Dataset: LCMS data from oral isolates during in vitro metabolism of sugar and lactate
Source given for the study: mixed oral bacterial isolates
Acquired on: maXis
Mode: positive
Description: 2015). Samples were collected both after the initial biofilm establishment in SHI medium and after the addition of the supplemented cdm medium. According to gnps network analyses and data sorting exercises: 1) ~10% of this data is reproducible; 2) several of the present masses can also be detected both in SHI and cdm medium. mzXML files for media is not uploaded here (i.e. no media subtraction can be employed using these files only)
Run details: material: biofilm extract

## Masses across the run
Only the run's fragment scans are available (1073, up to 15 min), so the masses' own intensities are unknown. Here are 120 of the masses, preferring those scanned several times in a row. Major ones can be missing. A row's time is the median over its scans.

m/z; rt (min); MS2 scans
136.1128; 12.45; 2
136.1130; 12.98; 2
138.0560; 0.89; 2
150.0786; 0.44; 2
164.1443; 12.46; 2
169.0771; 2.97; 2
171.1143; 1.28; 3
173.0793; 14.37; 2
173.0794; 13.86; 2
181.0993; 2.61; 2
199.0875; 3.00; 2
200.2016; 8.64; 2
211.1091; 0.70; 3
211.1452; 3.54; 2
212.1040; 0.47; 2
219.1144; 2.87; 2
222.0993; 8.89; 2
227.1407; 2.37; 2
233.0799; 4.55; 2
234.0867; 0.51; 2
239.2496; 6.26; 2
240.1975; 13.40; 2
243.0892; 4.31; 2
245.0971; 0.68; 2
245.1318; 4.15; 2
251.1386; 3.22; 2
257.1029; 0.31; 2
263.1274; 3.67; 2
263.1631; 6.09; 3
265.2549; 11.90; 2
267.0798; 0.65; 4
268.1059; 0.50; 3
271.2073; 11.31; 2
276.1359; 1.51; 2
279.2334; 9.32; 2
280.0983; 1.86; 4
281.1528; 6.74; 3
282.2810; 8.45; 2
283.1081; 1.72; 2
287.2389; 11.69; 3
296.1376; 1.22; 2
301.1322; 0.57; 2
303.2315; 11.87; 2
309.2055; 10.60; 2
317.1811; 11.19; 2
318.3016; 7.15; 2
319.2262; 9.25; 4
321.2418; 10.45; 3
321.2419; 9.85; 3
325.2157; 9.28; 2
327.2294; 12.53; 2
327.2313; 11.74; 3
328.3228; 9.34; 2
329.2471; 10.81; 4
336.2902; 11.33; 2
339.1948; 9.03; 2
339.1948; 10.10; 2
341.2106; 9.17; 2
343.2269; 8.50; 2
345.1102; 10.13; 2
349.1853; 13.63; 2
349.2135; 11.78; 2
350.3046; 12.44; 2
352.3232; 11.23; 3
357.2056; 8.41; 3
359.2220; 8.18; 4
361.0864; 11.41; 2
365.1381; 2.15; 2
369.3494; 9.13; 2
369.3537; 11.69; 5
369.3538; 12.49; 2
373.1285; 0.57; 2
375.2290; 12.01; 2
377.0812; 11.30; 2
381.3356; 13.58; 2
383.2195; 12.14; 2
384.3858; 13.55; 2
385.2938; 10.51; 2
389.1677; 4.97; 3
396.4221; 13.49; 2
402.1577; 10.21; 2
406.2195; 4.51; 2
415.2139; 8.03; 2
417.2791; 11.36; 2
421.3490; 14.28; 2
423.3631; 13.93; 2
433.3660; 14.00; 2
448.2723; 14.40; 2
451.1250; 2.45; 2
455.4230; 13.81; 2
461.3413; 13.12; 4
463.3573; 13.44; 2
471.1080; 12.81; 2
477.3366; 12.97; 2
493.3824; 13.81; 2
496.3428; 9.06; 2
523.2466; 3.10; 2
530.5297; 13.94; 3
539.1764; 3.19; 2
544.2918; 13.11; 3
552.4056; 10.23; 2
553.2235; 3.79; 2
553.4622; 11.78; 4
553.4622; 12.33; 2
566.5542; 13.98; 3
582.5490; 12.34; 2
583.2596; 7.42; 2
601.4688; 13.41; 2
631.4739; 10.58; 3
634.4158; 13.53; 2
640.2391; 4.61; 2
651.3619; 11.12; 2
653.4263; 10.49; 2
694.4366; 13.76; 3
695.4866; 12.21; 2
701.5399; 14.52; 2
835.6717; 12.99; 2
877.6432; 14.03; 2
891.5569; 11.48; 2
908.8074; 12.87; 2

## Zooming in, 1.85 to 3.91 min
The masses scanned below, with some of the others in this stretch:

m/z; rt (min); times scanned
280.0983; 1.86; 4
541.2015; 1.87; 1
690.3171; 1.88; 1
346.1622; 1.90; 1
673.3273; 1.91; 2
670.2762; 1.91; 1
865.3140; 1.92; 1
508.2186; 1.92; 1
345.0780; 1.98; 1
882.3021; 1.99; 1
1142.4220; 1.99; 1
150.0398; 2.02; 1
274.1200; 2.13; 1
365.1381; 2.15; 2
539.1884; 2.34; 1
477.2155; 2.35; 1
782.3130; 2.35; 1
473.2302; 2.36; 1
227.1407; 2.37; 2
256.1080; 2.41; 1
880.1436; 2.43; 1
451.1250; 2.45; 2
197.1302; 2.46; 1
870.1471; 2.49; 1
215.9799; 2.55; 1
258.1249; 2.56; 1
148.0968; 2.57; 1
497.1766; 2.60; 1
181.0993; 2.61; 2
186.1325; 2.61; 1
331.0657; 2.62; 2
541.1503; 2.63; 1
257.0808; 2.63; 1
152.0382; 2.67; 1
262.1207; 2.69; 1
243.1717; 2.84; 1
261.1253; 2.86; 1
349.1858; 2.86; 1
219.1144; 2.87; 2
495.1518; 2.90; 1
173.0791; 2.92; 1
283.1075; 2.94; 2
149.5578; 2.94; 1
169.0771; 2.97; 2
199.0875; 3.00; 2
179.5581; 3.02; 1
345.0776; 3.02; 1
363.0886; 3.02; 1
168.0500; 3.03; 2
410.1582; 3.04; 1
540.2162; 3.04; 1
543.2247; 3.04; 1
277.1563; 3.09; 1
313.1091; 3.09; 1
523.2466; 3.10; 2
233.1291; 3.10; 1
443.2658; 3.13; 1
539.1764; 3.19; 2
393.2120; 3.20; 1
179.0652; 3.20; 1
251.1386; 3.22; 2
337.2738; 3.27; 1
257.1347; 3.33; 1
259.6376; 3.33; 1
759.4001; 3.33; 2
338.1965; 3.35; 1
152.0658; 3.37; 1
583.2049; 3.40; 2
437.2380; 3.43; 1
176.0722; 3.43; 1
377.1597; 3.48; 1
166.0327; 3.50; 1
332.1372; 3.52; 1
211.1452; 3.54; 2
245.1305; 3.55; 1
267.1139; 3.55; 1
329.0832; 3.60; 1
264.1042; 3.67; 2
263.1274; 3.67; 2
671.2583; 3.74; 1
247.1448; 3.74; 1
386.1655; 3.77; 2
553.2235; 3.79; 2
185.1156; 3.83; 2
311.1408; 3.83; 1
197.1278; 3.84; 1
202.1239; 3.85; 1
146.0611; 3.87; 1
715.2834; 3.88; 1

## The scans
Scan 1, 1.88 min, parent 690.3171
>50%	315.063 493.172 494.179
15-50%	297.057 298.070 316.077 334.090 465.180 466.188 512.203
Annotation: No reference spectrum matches. Ranked ion formulas (unconfirmed): C35H48NO13+, score 0.11.

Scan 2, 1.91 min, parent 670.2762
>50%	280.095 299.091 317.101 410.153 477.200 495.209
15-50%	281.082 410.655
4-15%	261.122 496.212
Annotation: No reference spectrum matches. Ranked ion formulas (unconfirmed): C31H44NO15+, score 0.12.

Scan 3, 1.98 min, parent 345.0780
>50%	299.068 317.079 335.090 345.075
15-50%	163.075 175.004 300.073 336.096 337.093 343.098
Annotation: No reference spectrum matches. No confident formula. Losses from the precursor: CO to 317.079, CH2O2 to 299.068.

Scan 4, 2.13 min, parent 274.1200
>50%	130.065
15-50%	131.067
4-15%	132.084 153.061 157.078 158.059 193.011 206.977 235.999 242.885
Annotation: Best ion formula, uncertain: C14H16N3O3+.
Peak assignments: 130.065 C9H8N+; 158.059 C10H8NO+

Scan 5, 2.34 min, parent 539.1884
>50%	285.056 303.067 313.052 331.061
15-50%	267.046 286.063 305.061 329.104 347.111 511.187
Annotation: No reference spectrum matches. No confident formula. Losses from the precursor: CO to 511.187.

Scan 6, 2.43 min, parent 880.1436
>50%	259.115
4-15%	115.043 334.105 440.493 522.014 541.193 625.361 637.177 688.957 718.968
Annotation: Best ion formula, uncertain: C26H41N7O19P3S+.
Peak assignments: 718.968 C20H22N2O19P3S+

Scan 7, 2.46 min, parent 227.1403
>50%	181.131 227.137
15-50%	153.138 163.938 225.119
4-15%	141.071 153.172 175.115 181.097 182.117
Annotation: Best ion formula, uncertain: C11H19N2O3+.

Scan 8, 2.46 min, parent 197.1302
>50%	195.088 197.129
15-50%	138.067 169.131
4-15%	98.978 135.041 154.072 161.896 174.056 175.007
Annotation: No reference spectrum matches. No confident formula.

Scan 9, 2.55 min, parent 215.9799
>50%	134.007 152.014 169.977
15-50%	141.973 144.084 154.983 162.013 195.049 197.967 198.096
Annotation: Best ion formula, uncertain: C7H6NO3S2+.

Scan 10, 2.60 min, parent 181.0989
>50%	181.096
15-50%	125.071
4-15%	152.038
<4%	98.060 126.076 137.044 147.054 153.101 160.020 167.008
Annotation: Best ion formula, uncertain: C9H13N2O2+. This scan alone may not settle the call.
Peak assignments: 98.060 C5H8NO+ loss of C4H5NO; 125.071 C6H9N2O+ loss of C3H4O; 147.054 C8H7N2O+; 153.101 C8H13N2O+ loss of CO; 181.096 precursor

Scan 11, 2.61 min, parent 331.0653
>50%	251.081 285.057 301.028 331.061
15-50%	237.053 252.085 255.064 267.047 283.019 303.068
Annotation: Best ion formula, uncertain: C17H13ClFN2O2+. This scan alone may not settle the call.
Peak assignments: 251.081 C15H11N2O2+ loss of C2H2ClF; 285.057 C16H11ClFN2+ loss of CH2O2; 303.068 C16H13ClFN2O+ loss of CO; 331.061 precursor

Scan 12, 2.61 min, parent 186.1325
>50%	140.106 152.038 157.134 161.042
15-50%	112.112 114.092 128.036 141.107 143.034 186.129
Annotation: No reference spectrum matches. No confident formula. Small ions: 112.112 C7H14N+.

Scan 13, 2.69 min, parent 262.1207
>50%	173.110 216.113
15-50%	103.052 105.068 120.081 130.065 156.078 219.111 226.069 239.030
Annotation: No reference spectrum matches. No confident formula. Losses from the precursor: CH2O2 to 216.113.

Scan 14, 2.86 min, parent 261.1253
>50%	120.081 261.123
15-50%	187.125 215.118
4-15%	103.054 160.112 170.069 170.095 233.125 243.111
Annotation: Ion C14H17N2O3+, likely [M+H]+ of C14H16N2O3; structure open. Likely class: Carboxylic acids and derivatives.
Structure candidates for C14H16N2O3 [M+H]+, most likely first: cyclo(Phe-4-Hyp), O=C1C(Cc2ccccc2)N=C(O)C2CC(O)CN12, p=0.49; cyclo(-L-Phe-D-6-Hyp), O=C1C(Cc2ccccc2)N=C(O)C2(O)CCCN12, p=0.12; 3S-hydroxylcyclo(S-Pro-S-Phe), O=C1NC(Cc2ccccc2)C(=O)N2C(O)CCC12, p=0.07; O=C1NC(Cc2ccccc2)C(=O)N2CCC(O)C12, p=0.04; not listed, p=0.28
Peak assignments: 103.054 C8H7+; 120.081 C8H10N+; 160.112 C11H14N+; 170.095 C12H12N+ loss of C2H5NO3; 215.118 C13H15N2O+ loss of CH2O2; 243.111 C14H15N2O2+ loss of H2O; 261.123 precursor

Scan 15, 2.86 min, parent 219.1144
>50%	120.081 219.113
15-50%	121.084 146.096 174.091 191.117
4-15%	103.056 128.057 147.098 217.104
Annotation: Ion C12H15N2O2+, likely [M+H]+ of C12H14N2O2; structure open. Likely class: Carboxylic acids and derivatives.
Structure candidates for C12H14N2O2 [M+H]+, most likely first: Cyclo(L-Phe-Ala), CC1NC(=O)C(Cc2ccccc2)NC1=O, p=0.45; not listed, p=0.55
Peak assignments: 103.056 C8H7+; 120.081 C8H10N+ loss of C4H5NO2; 146.096 C10H12N+ loss of C2H3NO2; 174.091 C11H12NO+ loss of CH3NO; 191.117 C11H15N2O+ loss of CO; 219.113 precursor

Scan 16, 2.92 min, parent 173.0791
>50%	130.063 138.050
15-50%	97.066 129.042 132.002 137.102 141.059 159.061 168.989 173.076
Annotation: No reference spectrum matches. No confident formula. Losses from the precursor: HCl to 137.102.

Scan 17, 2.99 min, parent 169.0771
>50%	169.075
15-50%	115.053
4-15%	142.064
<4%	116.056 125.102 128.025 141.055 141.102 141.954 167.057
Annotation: Ion C11H9N2+, likely [M+H]+ of C11H8N2; structure open.
Structure candidates for C11H8N2 [M+H]+, most likely first: Norharman, c1ccc2c(c1)[nH]c1cnccc12, p=0.21; Carboline, c1ccc2c(c1)[nH]c1ncccc12, p=0.12; C1=Cc2ccnc3cccc(c23)N1, p=0.03; not listed, p=0.64
Peak assignments: 115.053 C9H7+ loss of C2H2N2; 142.064 C10H8N+ loss of HCN; 169.075 precursor

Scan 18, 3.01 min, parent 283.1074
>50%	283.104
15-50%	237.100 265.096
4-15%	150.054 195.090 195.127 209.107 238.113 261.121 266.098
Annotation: Comes out with scan 14, and the two masses fit one molecule, C14H16N2O3, as [M+H]+ there and [M+Na]+ here. That would make the ion C14H16N2NaO3+.
Peak assignments: 237.100 C13H14N2NaO+ loss of CH2O2; 265.096 C14H14N2NaO2+ loss of H2O; 283.104 precursor

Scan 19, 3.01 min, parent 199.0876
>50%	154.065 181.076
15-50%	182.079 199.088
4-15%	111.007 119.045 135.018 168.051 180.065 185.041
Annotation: Ion C12H11N2O+, likely [M+H]+ of C12H10N2O; structure open.
Structure candidates for C12H10N2O [M+H]+, most likely first: 4-Nitrosodiphenylamine, O=Nc1ccc(Nc2ccccc2)cc1, p=0.25; 2-hydroxy-1-methylpyrido[3,4-b]indole, Cc1c2nc3ccccc3c-2ccn1O, p=0.03; 9H-pyrido[3,4-b]indol-3-ylmethanol, OCc1cc2c(cn1)[nH]c1ccccc12, p=0.03; not listed, p=0.69
Peak assignments: 154.065 C11H8N+ loss of CH3NO; 181.076 C12H9N2+ loss of H2O; 199.088 precursor

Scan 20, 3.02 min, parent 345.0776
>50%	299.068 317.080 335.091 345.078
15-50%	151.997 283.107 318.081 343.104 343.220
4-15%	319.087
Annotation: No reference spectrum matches. No confident formula. Losses from the precursor: CO to 317.080, CH2O2 to 299.068.

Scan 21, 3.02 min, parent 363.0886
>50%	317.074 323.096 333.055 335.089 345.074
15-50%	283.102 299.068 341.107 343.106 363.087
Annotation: Best ion formula, uncertain: C21H15O6+. Much of the strong signal is not assigned to this ion.

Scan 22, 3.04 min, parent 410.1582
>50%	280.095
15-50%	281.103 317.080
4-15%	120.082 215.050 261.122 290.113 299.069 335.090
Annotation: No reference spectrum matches. Ranked ion formulas (unconfirmed): C16H29NO9P+, score 0.08.

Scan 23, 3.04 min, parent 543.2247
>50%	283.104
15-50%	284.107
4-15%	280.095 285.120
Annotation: Ion formula C28H32N4NaO6+; adduct and structure open.

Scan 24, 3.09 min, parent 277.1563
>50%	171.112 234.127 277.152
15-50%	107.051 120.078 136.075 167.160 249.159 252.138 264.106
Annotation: Best ion formula, uncertain: C15H21N2O3+.

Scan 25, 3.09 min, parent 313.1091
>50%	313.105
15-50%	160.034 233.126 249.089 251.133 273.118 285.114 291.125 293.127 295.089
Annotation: Best ion formula, uncertain: C18H17O5+. This scan alone may not settle the call. Much of the strong signal is not assigned to this ion.

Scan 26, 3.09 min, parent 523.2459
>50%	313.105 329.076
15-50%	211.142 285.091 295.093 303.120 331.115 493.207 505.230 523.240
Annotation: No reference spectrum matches. No confident formula. Losses from the precursor: H2O to 505.230.

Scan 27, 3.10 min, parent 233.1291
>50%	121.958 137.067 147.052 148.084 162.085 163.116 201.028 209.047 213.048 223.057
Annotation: Best ion formula, uncertain: C11H18N2NaO2+. This ion alone may not settle the call.

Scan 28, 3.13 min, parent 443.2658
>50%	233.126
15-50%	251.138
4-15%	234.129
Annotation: Ion formula C22H36N4NaO4+; adduct and structure open.

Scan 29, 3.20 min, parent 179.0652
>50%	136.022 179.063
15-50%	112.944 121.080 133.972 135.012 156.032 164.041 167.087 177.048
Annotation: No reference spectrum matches. Ranked ion formulas (unconfirmed): C9H11N2S+, score 0.13.

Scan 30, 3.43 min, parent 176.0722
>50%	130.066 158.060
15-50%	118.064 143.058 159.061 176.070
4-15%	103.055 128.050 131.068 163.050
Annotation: Ion C10H10NO2+, likely [M+H]+ of C10H9NO2; structure open.
Peak assignments: 103.055 C8H7+ loss of C2H3NO2; 118.064 C8H8N+ loss of C2H2O2; 128.050 C9H6N+ loss of CH4O2; 130.066 C9H8N+ loss of CH2O2; 158.060 C10H8NO+ loss of H2O; 176.070 precursor

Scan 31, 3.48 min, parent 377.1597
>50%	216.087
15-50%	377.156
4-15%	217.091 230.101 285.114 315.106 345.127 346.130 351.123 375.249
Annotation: [M+H]+ of C16H20N6O5; best candidate, uncertain: COC(=O)NC(CCc1c(C)nc2n(C)c3nc[nH]c3c(=O)n12)C(=O)OC. This scan alone may not settle the call.
Structure candidates for C16H20N6O5 [M+H]+, most likely first: COC(=O)NC(CCc1c(C)nc2n(C)c3nc[nH]c3c(=O)n12)C(=O)OC, p=0.62; not listed, p=0.38
Peak assignments: 315.106 C15H15N4O4+ loss of CH6N2O; 345.127 C15H17N6O4+ loss of CH4O; 377.156 precursor

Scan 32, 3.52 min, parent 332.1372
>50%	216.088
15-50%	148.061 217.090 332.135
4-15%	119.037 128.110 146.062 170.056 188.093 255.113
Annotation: Ion C15H18N5O4+, likely [M+H]+ of C15H17N5O4; structure open.
Structure candidates for C15H17N5O4 [M+H]+, most likely first: CC1OC(n2cnc3c(NCc4ccco4)ncnc32)C(O)C1O, p=0.20; N6-MFF-dA, OCC1OC(n2cnc3c(NCc4ccco4)ncnc32)CC1O, p=0.13; not listed, p=0.67
Peak assignments: 146.062 C9H8NO+; 170.056 C6H8N3O3+; 216.088 C10H10N5O+; 332.135 precursor

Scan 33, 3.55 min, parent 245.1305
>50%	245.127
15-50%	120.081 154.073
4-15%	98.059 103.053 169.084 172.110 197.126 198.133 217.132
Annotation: Best ion formula, uncertain: C14H17N2O2+.
Structure candidates for C14H16N2O2 [M+H]+, most likely first: cyclo(L-Phe-D-Pro), O=C1NC(Cc2ccccc2)C(=O)N2CCCC12, p=0.25; not listed, p=0.75
Peak assignments: 98.059 C5H8NO+; 103.053 C8H7+; 120.081 C8H10N+; 172.110 C12H14N+ loss of C2H3NO2; 217.132 C13H17N2O+ loss of CO; 245.127 precursor

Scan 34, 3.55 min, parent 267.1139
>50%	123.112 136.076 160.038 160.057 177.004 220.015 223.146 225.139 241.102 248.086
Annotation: Best ion formula, uncertain: C14H16N2NaO2+. This ion alone may not settle the call.

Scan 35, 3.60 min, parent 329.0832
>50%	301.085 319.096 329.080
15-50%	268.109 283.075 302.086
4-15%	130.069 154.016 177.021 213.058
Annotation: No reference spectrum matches. No confident formula. Losses from the precursor: CO to 301.085, CH2O2 to 283.075.

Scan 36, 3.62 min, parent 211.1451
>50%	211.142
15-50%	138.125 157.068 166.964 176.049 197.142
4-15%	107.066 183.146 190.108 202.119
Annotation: Best ion formula, uncertain: C11H19N2O2+. This scan alone may not settle the call. Much of the strong signal is not assigned to this ion.

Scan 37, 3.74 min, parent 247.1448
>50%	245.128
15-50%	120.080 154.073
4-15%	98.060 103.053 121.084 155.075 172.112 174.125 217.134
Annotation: Ion formula C14H19N2O2+; adduct and structure open.

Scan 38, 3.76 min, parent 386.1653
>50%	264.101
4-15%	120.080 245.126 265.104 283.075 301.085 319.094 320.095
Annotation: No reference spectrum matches. No confident formula.

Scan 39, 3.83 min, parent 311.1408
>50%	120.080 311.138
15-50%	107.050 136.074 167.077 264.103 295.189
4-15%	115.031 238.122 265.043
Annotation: Best ion formula, uncertain: C18H19N2O3+.
Structure candidates for C18H18N2O3 [M+H]+, most likely first: cyclo(L-Tyr-Phe), O=C1NC(Cc2ccc(O)cc2)C(=O)NC1Cc1ccccc1, p=0.14; not listed, p=0.86
Peak assignments: 107.050 C7H7O+; 120.080 C8H10N+; 136.074 C8H10NO+; 238.122 C16H16NO+ loss of C2H3NO2; 264.103 C17H14NO2+ loss of CH5NO; 311.138 precursor

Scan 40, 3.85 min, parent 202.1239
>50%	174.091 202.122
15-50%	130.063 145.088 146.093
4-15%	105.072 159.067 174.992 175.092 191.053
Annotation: Ion C13H16NO+, likely [M+H]+ of C13H15NO; structure open.
Structure candidates for C13H15NO [M+H]+, most likely first: 6-ethoxy-2,4-dimethylquinoline, CCOc1ccc2nc(C)cc(C)c2c1, p=0.20; O=Cc1cc2c3c(c1)CCCN3CCC2, p=0.04; not listed, p=0.76
Peak assignments: 174.091 C11H12NO+ loss of C2H4; 202.122 precursor

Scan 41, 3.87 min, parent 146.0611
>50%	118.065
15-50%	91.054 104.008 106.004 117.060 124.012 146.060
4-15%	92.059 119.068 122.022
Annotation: Ion formula C9H8NO+; adduct and structure open.

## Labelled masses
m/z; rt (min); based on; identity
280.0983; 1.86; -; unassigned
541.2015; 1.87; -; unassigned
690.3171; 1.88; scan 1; unassigned
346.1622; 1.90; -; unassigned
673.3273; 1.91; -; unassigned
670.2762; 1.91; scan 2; unassigned
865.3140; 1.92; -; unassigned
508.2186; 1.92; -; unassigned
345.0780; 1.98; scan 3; unassigned
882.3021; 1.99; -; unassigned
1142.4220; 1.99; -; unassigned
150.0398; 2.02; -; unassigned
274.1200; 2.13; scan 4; tentatively C14H16N3O3+
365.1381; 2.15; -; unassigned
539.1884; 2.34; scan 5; unassigned
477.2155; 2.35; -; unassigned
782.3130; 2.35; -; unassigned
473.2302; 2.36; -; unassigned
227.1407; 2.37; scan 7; tentatively C11H19N2O3+
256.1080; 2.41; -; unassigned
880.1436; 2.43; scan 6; tentatively C26H41N7O19P3S+
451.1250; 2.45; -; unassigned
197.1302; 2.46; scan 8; unassigned
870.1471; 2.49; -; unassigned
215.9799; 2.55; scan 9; tentatively C7H6NO3S2+
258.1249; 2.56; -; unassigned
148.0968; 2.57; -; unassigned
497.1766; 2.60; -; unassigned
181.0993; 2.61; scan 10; tentatively C9H13N2O2+
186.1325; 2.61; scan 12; unassigned
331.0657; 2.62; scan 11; tentatively C17H13ClFN2O2+
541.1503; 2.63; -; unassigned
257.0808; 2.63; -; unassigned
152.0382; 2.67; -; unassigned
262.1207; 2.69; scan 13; unassigned
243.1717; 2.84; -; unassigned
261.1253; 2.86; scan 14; probably C14H16N2O3 [M+H]+
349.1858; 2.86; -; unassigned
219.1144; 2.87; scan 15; probably C12H14N2O2 [M+H]+
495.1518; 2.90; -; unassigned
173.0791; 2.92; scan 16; unassigned
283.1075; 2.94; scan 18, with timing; probably [M+Na]+ of the molecule that gives 261.1253 (C14H16N2O3)
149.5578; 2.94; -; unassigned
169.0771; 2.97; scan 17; probably C11H8N2 [M+H]+
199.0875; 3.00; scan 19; probably C12H10N2O [M+H]+
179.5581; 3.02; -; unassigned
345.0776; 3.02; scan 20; unassigned
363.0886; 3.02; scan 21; tentatively C21H15O6+ (the spectrum may be mixed)
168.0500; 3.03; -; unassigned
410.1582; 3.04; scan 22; unassigned
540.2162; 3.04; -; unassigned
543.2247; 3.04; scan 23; C28H32N4NaO6+
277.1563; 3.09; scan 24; tentatively C15H21N2O3+
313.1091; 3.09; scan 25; tentatively C18H17O5+ (the spectrum may be mixed)
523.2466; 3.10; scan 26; unassigned
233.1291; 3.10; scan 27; tentatively C11H18N2NaO2+
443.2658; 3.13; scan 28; C22H36N4NaO4+
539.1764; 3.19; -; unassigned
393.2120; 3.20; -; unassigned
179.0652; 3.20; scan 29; unassigned
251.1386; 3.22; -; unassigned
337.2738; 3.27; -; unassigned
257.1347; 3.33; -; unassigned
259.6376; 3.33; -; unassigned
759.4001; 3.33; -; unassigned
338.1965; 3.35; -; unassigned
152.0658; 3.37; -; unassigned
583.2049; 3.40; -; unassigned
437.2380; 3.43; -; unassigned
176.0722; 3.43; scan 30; probably C10H9NO2 [M+H]+
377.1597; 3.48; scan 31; tentatively COC(=O)NC(CCc1c(C)nc2n(C)c3nc[nH]c3c(=O)n12)C(=O)OC, C16H20N6O5 [M+H]+
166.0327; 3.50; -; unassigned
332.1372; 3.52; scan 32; probably C15H17N5O4 [M+H]+
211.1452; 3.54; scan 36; tentatively C11H19N2O2+ (the spectrum may be mixed)
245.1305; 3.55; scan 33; tentatively C14H17N2O2+
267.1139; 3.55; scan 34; tentatively C14H16N2NaO2+
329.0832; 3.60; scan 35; unassigned
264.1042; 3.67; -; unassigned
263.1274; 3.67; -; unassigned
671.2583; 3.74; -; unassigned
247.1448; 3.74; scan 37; probably C14H19N2O2+
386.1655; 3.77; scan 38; unassigned
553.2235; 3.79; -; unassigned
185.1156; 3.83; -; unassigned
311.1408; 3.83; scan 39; tentatively C18H19N2O3+
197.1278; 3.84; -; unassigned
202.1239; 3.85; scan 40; probably C13H15NO [M+H]+
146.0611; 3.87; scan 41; probably C9H8NO+
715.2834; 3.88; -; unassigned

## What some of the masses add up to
- At 2.86 min, 2 masses probably come from one molecule, C14H16N2O3: 261.1253 [M+H]+ and 283.1075 [M+Na]+.